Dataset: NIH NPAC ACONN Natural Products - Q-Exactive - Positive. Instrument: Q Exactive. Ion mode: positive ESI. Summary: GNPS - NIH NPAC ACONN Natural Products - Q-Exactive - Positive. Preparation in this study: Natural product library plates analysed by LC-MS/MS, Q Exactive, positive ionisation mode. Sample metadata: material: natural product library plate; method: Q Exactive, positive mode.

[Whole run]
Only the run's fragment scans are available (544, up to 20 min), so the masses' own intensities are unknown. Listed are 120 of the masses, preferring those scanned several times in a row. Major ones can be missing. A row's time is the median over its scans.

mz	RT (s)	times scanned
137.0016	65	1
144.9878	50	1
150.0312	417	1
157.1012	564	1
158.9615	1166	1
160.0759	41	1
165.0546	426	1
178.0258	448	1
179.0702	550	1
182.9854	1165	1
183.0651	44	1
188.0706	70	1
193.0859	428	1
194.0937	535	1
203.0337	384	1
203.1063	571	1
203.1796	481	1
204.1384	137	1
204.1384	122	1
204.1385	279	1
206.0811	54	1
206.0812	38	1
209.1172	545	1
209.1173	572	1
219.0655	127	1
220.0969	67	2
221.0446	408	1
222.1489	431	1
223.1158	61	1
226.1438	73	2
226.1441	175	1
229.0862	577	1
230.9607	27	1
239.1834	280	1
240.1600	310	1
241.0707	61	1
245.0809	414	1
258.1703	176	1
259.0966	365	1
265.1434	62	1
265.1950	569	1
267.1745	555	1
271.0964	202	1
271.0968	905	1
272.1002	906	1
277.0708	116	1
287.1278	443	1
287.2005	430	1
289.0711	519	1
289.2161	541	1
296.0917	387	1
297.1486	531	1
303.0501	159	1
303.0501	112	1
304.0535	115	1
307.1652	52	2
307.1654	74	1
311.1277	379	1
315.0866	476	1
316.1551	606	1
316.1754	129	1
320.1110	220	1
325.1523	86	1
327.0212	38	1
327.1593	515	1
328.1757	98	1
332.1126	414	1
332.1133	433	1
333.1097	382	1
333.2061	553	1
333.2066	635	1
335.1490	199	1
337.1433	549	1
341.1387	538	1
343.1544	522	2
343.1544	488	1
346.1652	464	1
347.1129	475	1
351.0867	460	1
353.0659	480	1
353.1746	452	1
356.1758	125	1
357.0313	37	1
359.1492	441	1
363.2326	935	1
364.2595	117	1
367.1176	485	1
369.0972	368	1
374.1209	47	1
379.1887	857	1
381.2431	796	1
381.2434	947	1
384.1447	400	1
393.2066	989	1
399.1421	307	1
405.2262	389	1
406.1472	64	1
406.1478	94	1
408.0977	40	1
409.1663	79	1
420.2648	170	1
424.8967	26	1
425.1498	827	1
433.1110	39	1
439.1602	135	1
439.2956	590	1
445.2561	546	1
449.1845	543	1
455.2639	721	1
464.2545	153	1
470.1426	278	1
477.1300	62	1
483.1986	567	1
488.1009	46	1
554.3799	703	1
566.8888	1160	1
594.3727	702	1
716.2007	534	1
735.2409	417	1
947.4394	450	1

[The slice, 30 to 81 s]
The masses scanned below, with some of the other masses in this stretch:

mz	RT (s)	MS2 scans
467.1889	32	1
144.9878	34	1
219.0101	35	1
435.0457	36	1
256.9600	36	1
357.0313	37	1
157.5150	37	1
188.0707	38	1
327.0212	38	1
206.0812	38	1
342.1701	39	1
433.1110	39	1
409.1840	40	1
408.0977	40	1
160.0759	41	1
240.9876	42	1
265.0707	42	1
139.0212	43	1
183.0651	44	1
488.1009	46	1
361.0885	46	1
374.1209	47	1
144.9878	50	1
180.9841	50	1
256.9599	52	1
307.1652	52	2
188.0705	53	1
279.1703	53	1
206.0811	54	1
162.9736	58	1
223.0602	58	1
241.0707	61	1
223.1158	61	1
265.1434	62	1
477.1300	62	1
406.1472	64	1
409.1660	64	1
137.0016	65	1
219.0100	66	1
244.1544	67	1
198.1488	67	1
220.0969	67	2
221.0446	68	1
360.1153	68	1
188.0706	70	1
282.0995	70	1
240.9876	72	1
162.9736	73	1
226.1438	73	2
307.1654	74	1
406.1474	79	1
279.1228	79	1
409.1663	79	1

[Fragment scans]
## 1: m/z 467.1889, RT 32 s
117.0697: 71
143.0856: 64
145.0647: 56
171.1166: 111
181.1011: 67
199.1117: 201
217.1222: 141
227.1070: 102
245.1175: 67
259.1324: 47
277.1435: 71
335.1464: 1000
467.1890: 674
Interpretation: Level 2: C21H32O10 | [M+Na]+ | C=C(C(=O)OC1CC2(C)C(O)CCC(O)(CO)C2C(O)C1C(=C)C(=O)OC)C(O)CO.
Annotated peaks:
  467.1890 = precursor
  335.1464 = C16H24NaO6+ (loss of C5H8O4)
  277.1435 = C16H21O4+ (loss of C5H11NaO6)
  259.1324 = C16H19O3+
  245.1175 = C15H17O3+
  227.1070 = C15H15O2+
  217.1222 = C14H17O2+
  199.1117 = C14H15O+
  181.1011 = C14H13+
  171.1166 = C13H15+
  145.0647 = C10H9O+
  143.0856 = C11H11+
  117.0697 = C9H9+

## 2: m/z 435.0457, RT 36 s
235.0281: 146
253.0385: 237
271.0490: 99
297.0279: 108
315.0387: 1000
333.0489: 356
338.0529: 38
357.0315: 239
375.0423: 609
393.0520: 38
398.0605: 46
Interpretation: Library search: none. Formula candidates: C13H15N4O11S+, score 0.09.

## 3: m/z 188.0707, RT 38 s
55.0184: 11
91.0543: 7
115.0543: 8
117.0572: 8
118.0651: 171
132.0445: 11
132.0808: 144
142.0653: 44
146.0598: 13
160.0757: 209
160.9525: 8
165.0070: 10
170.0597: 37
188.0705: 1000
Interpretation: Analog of 6-Amino-2H-chromen-2-one (Nc1ccc2oc(=O)ccc2c1); mass difference +26.0157, +C2H2. Likely C11H9NO2, observed as [M+H]+. The formula is firmer than the structure.
Annotated peaks:
  188.0705 = precursor
  170.0597 = C11H8NO+ (loss of H2O)
  160.0757 = C10H10NO+ (loss of CO)
  142.0653 = C10H8N+ (loss of CH2O2)
  132.0808 = C9H10N+ (loss of C2O2)
  118.0651 = C8H8N+ (loss of C3H2O2)
  115.0543 = C9H7+ (loss of C2H3NO2)
  91.0543 = C7H7+ (loss of C4H3NO2)

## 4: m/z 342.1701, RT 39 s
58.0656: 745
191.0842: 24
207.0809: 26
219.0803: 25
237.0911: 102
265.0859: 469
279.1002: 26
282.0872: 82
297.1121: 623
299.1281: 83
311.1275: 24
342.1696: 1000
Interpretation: The ion is C20H24NO4+. Estimated probability 1.00.
Annotated peaks:
  342.1696 = precursor
  299.1281 = C18H19O4+ (loss of C2H5N)
  297.1121 = C18H17O4+ (loss of C2H7N)
  265.0859 = C17H13O3+
  237.0911 = C16H13O2+ (loss of C4H11NO2)
  58.0656 = C3H8N+

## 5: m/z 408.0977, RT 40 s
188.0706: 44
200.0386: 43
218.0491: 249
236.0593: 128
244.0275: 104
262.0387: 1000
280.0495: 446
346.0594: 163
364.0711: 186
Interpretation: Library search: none. Formula: undetermined. Neutral losses: C6H10O4 to 262.0387.

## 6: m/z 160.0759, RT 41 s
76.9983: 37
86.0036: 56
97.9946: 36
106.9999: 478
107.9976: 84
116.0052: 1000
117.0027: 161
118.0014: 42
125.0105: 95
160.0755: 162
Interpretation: Tentative composition C10H10NO+. Possibly formed in the source. Much of the strong signal is not assigned to this ion.

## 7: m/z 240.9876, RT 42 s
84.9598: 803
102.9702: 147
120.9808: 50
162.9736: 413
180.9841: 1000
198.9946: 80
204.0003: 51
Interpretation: Likely inorganic or metal-containing ion. This scan alone may not settle the call. Estimated probability 0.78.

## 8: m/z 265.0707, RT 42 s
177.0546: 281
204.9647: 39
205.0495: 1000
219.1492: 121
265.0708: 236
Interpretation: Ion C13H13O6+, likely [M+H]+ of C13H12O6; structure open. Estimated probability 0.96.
Chance of each structure for C13H12O6 [M+H]+:
  Penialidin F, CC1(O)Cc2oc3cc(O)c(O)cc3c(=O)c2CO1, p=0.10
  none of these, p=0.90
Annotated peaks:
  265.0708 = precursor
  205.0495 = C11H9O4+ (loss of C2H4O2)
  177.0546 = C10H9O3+ (loss of C3H4O3)

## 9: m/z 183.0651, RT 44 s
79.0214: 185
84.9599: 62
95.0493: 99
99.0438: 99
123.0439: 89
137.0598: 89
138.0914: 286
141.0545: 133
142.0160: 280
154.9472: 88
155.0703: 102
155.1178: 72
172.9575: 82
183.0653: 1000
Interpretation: Ion C9H11O4+, likely [M+H]+ of C9H10O4; structure open.

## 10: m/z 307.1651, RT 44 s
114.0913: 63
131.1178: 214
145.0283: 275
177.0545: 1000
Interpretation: Putatively N-(4-acetamidobutyl)-3-(4-hydroxy-3-methoxyphenyl)prop-2-enamide (C16H22N2O4, [M+H]+): COc1cc(C=CC(=O)NCCCCNC(C)=O)ccc1O.
Annotated peaks:
  177.0545 = C10H9O3+ feruloyl acylium
  145.0283 = C9H5O2+ (loss of C7H18N2O2)
  131.1178 = C6H15N2O+ (piece *NCCCCNC(C)=O)
  114.0913 = C6H12NO+ (piece *CCCCNC(C)=O)

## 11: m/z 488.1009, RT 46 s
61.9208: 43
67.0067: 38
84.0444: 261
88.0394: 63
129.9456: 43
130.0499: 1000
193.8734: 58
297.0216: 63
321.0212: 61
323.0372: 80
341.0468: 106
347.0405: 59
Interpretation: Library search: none. Formula candidates: C23H22NO9S+, score 0.40. Small ions: 130.0499 C5H8NO3+, 88.0394 C3H6NO2+, 84.0444 C4H6NO+. Commonly read as 84.0444 (glutamate or glutamine fragment), though other structures fit.

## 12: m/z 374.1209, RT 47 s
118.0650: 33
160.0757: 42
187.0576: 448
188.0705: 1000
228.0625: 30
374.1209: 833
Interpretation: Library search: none. Formula candidates: C17H21NNaO7+, score 0.61; C15H24N3O4S2+, score 0.19. If right, neutral C17H21NO7, [M+Na]+. If C17H21NNaO7+: fragment formulas: 188.0705 C11H10NO2+, 187.0576 C6H12NaO5+, 160.0757 C10H10NO+.

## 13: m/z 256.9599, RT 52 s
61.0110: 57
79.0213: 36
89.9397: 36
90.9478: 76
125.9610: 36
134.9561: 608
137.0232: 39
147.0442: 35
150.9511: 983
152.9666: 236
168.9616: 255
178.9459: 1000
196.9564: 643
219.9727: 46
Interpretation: Likely inorganic or metal-containing ion. Estimated probability 0.80.

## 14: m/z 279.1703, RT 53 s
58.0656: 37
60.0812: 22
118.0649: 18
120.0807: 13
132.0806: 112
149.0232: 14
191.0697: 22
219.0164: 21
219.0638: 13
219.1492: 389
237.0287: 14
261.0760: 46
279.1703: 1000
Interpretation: Tentative composition C15H23N2O3+. Estimated probability 0.77.
Annotated peaks:
  279.1703 = precursor
  219.1492 = C13H19N2O+ (loss of C2H4O2)
  191.0697 = C11H11O3+ (loss of C4H12N2)
  132.0806 = C9H10N+ (loss of C6H13NO3)
  118.0649 = C8H8N+ (loss of C7H15NO3)
  60.0812 = C3H10N+
  58.0656 = C3H8N+

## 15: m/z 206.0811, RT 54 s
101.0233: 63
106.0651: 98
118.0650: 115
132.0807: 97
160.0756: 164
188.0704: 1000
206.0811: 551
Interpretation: Level 3: related to the [M+H]+ ion of 3-[N-(4-methylphenyl)carbamoyl]propanoic acid, Cc1ccc(NC(=O)CCC(=O)O)cc1, with -H2 (-2.0157 Da). So [M+H]+ of C11H11NO3. Most simply two fewer hydrogens (one more ring or double bond), position undetermined. The link is tentative.
Annotated peaks:
  206.0811 = precursor
  188.0704 = C11H10NO2+ (loss of H2O)
  160.0756 = C10H10NO+ (loss of CH2O2)
  132.0807 = C9H10N+ (loss of C2H2O3)
  118.0650 = C8H8N+ (loss of C3H4O3)
  106.0651 = C7H8N+ (loss of C4H4O3)
  101.0233 = C4H5O3+ (loss of C7H7N)

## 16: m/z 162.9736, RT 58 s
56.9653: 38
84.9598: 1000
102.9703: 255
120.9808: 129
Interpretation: Likely inorganic or metal-containing ion. Estimated probability 0.80.

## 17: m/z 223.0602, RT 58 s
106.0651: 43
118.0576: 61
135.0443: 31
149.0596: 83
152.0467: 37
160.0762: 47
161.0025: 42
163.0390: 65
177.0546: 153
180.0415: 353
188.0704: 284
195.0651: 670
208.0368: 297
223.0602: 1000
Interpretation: The ion is C11H11O5+. Estimated probability 1.00.
Annotated peaks:
  223.0602 = precursor
  208.0368 = C10H8O5+•
  195.0651 = C10H11O4+ (loss of CO)
  180.0415 = C9H8O4+•
  177.0546 = C10H9O3+ (loss of CH2O2)
  163.0390 = C9H7O3+ (loss of C2H4O2)
  149.0596 = C9H9O2+ (loss of C2H2O3)
  135.0443 = C8H7O2+ (loss of C3H4O3)

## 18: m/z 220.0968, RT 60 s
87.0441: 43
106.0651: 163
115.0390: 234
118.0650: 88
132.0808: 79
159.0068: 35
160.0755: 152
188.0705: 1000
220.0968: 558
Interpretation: The ion is C12H14NO3+. Estimated probability 1.00.
Annotated peaks:
  220.0968 = precursor
  188.0705 = C11H10NO2+ (loss of CH4O)
  160.0755 = C10H10NO+ (loss of C2H4O2)
  132.0808 = C9H10N+ (loss of C3H4O3)
  118.0650 = C8H8N+ (loss of C4H6O3)
  115.0390 = C5H7O3+ (loss of C7H7N)
  106.0651 = C7H8N+ (loss of C5H6O3)
  87.0441 = C4H7O2+ (loss of C8H7NO)

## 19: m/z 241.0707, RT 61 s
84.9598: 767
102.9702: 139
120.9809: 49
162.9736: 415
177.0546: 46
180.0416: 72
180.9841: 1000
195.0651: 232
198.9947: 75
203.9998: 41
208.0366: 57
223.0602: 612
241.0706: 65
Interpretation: Tentative composition C11H13O6+. Much of the strong signal is not assigned to this ion.

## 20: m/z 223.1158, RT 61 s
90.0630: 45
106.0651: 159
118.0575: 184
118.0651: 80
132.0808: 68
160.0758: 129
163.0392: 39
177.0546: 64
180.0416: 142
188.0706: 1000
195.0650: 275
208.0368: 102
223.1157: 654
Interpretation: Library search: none. Formula: undetermined.

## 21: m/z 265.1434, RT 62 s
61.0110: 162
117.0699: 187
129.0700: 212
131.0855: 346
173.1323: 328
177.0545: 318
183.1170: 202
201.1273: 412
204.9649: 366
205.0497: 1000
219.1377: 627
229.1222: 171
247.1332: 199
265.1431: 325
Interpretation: The ion is C15H21O4+. Estimated probability 0.99.
Chance of each structure for C15H20O4 [M+H]+:
  C=C1C(=O)OCC1CC=C(C)CC1CC(C)C(=O)O1, p=0.12
  none of these, p=0.88
Annotated peaks:
  265.1431 = precursor
  247.1332 = C15H19O3+ (loss of H2O)
  229.1222 = C15H17O2+ (loss of 2 H2O)
  219.1377 = C14H19O2+ (loss of CH2O2)
  201.1273 = C14H17O+ (loss of CH2O2 + H2O)
  183.1170 = C14H15+
  177.0545 = C10H9O3+ (loss of C5H12O)
  173.1323 = C13H17+ (loss of C2H4O4)
  131.0855 = C10H11+ (loss of C5H10O4)
  129.0700 = C10H9+ (loss of C5H12O4)
  117.0699 = C9H9+ (loss of C6H12O4)

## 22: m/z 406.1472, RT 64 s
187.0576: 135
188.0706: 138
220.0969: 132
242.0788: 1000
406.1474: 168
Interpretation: Tentative composition C18H25NNaO8+. Another ion of the same compound would help confirm this. Estimated probability 0.51.
Annotated peaks:
  406.1474 = precursor
  242.0788 = C12H13NNaO3+ (loss of C6H12O5)
  220.0969 = C12H14NO3+ (loss of C6H11NaO5)
  188.0706 = C11H10NO2+
  187.0576 = C6H12NaO5+

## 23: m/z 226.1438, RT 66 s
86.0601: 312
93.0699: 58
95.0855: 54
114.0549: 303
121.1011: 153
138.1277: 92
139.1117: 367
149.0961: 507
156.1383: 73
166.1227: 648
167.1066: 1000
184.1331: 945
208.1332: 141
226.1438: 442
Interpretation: The ion is C12H20NO3+. Estimated probability 0.99.
Annotated peaks:
  226.1438 = precursor
  208.1332 = C12H18NO2+ (loss of H2O)
  184.1331 = C10H18NO2+ (loss of C2H2O)
  167.1066 = C10H15O2+ (loss of C2H5NO)
  166.1227 = C10H16NO+ (loss of C2H4O2)
  156.1383 = C9H18NO+ (loss of C3H2O2)
  149.0961 = C10H13O+ (loss of C2H7NO2)
  139.1117 = C9H15O+ (loss of C3H5NO2)
  138.1277 = C9H16N+ (loss of C3H4O3)
  121.1011 = C9H13+ (loss of C3H7NO3)
  114.0549 = C5H8NO2+ (loss of C7H12O)
  95.0855 = C7H11+ (loss of C5H9NO3)
  93.0699 = C7H9+ (loss of C5H11NO3)
  86.0601 = C4H8NO+ (loss of C8H12O2)

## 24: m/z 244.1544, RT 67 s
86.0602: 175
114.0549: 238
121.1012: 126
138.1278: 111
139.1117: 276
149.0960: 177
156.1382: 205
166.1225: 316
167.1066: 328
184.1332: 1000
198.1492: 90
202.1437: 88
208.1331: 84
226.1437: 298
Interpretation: C12H21NO4, seen as [M+H]+. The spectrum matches 8-acetamido-2-methyl-7-oxononanoic acid, CC(=O)NC(C)C(=O)CCCCC(C)C(=O)O (MSI level 2).
Annotated peaks:
  226.1437 = C12H20NO3+ (loss of H2O)
  208.1331 = C12H18NO2+ (loss of 2 H2O)
  202.1437 = C10H20NO3+ (loss of C2H2O)
  198.1492 = C11H20NO2+ (loss of CH2O2)
  184.1332 = C10H18NO2+ (loss of C2H4O2)
  167.1066 = C10H15O2+ (loss of C2H7NO2)
  166.1225 = C10H16NO+ (loss of C2H6O3)
  156.1382 = C9H18NO+ (loss of C3H4O3)
  149.0960 = C10H13O+
  139.1117 = C9H15O+ (loss of C3H7NO3)
  138.1278 = C9H16N+ (loss of C3H6O4)
  121.1012 = C9H13+ (loss of C3H9NO4)
  114.0549 = C5H8NO2+ (piece *C(=O)C(C)NC(C)=O)
  86.0602 = C4H8NO+ (piece *C(C)NC(C)=O)

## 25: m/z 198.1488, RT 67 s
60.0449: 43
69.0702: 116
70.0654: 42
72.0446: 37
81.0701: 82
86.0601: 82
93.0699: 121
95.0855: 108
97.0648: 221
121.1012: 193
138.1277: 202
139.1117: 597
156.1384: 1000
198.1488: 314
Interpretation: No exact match. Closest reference: 8-acetamido-2-methyl-7-oxononanoic acid, CC(=O)NC(C)C(=O)CCCCC(C)C(=O)O ([M+H-H2O]+ 226.1438), shifted by -27.9949 (-CO). That gives C11H20NO2+. Treat the relationship as a lead only.
Annotated peaks:
  198.1488 = precursor
  156.1384 = C9H18NO+ (loss of C2H2O)
  139.1117 = C9H15O+ (loss of C2H5NO)
  138.1277 = C9H16N+ (loss of C2H4O2)
  121.1012 = C9H13+ (loss of C2H7NO2)
  97.0648 = C6H9O+ (loss of C5H11NO)
  95.0855 = C7H11+ (loss of C4H9NO2)
  93.0699 = C7H9+ (loss of C4H11NO2)
  86.0601 = C4H8NO+ (loss of C7H12O)
  81.0701 = C6H9+ (loss of C5H11NO2)
  72.0446 = C3H6NO+ (loss of C8H14O)
  70.0654 = C4H8N+ (loss of C7H12O2)
  69.0702 = C5H9+ (loss of C6H11NO2)
  60.0449 = C2H6NO+ (loss of C9H14O)

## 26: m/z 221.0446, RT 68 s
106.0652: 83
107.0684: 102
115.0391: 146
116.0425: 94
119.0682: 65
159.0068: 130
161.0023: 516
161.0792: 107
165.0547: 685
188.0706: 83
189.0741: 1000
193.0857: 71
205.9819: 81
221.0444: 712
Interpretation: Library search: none. Formula: undetermined. Small ions: 115.0391 C5H7O3+.

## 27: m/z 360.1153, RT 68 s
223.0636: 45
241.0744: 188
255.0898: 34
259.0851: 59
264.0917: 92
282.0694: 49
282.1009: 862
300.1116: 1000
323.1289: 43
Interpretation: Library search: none. Formula: undetermined.

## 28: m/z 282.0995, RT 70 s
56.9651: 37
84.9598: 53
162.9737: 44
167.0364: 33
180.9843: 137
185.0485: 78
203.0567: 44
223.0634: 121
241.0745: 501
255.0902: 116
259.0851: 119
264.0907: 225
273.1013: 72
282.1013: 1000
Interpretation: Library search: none. Formula candidates: C13H17ClN3O2+, score 0.19.

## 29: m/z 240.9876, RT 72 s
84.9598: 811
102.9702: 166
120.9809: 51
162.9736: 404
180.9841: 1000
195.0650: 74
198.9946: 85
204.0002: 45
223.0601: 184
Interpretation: Likely inorganic or metal-containing ion. Estimated probability 0.80.

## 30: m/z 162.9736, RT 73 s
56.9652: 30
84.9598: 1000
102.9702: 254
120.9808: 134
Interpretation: Likely inorganic or metal-containing ion. Estimated probability 0.80.

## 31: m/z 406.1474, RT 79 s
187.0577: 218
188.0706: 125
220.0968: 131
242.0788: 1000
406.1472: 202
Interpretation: Tentative composition C18H25NNaO8+. Another ion of the same compound would help confirm this. Estimated probability 0.78.
Annotated peaks:
  406.1472 = precursor
  242.0788 = C12H13NNaO3+ (loss of C6H12O5)
  220.0968 = C12H14NO3+ (loss of C6H11NaO5)
  188.0706 = C11H10NO2+
  187.0577 = C6H12NaO5+

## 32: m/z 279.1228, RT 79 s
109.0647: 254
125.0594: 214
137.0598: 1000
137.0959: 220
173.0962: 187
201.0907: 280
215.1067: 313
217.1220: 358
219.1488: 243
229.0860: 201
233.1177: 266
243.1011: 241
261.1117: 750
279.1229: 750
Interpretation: Ion C15H19O5+, likely [M+H]+ of C15H18O5; structure open. Estimated probability 0.82.
Chance of each structure for C15H18O5 [M+H]+:
  CC1=CC(=O)CC2(C)CC3(O)OC(=O)C(C)=C3CC12O, p=0.20
  COC1=CCC(CC=C(C)C=CC=CC(=O)O)OC1=O, p=0.04
  none of these, p=0.76
Annotated peaks:
  279.1229 = precursor
  261.1117 = C15H17O4+ (loss of H2O)
  243.1011 = C15H15O3+ (loss of 2 H2O)
  233.1177 = C14H17O3+ (loss of CH2O2)
  229.0860 = C14H13O3+
  217.1220 = C14H17O2+ (loss of CH2O3)
  215.1067 = C14H15O2+ (loss of CH2O2 + H2O)
  201.0907 = C13H13O2+ (loss of C2H6O3)
  173.0962 = C12H13O+ (loss of C3H6O4)
  137.0959 = C9H13O+ (loss of C6H6O4)
  137.0598 = C8H9O2+ (loss of C7H10O3)
  125.0594 = C7H9O2+ (loss of C8H10O3)
  109.0647 = C7H9O+ (loss of C8H10O4)

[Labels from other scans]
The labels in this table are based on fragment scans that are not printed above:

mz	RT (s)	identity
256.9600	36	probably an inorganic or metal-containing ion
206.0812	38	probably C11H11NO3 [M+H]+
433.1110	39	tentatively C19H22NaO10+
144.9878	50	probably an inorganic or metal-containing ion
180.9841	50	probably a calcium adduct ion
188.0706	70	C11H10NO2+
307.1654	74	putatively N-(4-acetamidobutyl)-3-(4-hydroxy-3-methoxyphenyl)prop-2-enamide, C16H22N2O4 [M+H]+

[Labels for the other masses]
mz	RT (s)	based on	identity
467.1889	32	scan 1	putatively C=C(C(=O)OC1CC2(C)C(O)CCC(O)(CO)C2C(O)C1C(=C)C(=O)OC)C(O)CO, C21H32O10 [M+Na]+
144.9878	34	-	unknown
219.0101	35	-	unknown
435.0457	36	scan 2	unknown
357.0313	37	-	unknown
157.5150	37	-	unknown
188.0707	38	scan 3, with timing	probably [M+H-H2O]+ of the molecule that gives 206.0812 (C11H11NO3)
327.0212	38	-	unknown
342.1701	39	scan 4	C20H24NO4+
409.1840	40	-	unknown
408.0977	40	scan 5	unknown
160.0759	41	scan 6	tentatively C10H10NO+ (the spectrum may be mixed)
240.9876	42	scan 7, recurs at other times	probably an inorganic or metal-containing ion (perhaps background, or a peak's tail)
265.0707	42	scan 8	probably C13H12O6 [M+H]+
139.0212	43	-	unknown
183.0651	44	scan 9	probably C9H10O4 [M+H]+
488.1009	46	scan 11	unknown
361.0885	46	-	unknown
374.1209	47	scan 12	unknown
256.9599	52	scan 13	probably an inorganic or metal-containing ion
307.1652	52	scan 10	putatively N-(4-acetamidobutyl)-3-(4-hydroxy-3-methoxyphenyl)prop-2-enamide, C16H22N2O4 [M+H]+
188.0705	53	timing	probably [M+H-H2O]+ of the molecule that gives 206.0811 (C11H11NO3)
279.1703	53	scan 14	tentatively C15H23N2O3+
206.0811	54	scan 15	probably C11H11NO3 [M+H]+
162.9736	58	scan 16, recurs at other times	probably an inorganic or metal-containing ion (perhaps background, or a peak's tail)
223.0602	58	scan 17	C11H11O5+
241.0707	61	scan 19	tentatively C11H13O6+ (the spectrum may be mixed)
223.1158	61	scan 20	unknown
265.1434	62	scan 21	C15H21O4+
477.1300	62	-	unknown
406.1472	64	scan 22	tentatively C18H25NNaO8+
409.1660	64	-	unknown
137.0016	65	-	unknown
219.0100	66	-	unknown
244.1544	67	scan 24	putatively 8-acetamido-2-methyl-7-oxononanoic acid, C12H21NO4 [M+H]+
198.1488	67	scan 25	C11H20NO2+
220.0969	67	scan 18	C12H14NO3+
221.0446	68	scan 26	unknown
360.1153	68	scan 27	unknown
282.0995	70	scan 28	unknown
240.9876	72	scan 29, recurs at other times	probably an inorganic or metal-containing ion (perhaps background, or a peak's tail)
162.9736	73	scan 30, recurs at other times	probably an inorganic or metal-containing ion (perhaps background, or a peak's tail)
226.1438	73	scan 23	C12H20NO3+
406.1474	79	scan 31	tentatively C18H25NNaO8+
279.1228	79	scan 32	probably C15H18O5 [M+H]+
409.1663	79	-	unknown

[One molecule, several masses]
- At 38 s, 2 masses probably come from one molecule, C11H11NO3: 206.0812 [M+H]+ and 188.0707 [M+H-H2O]+.
- At 54 s, 2 masses probably come from one molecule, C11H11NO3: 206.0811 [M+H]+ and 188.0705 [M+H-H2O]+.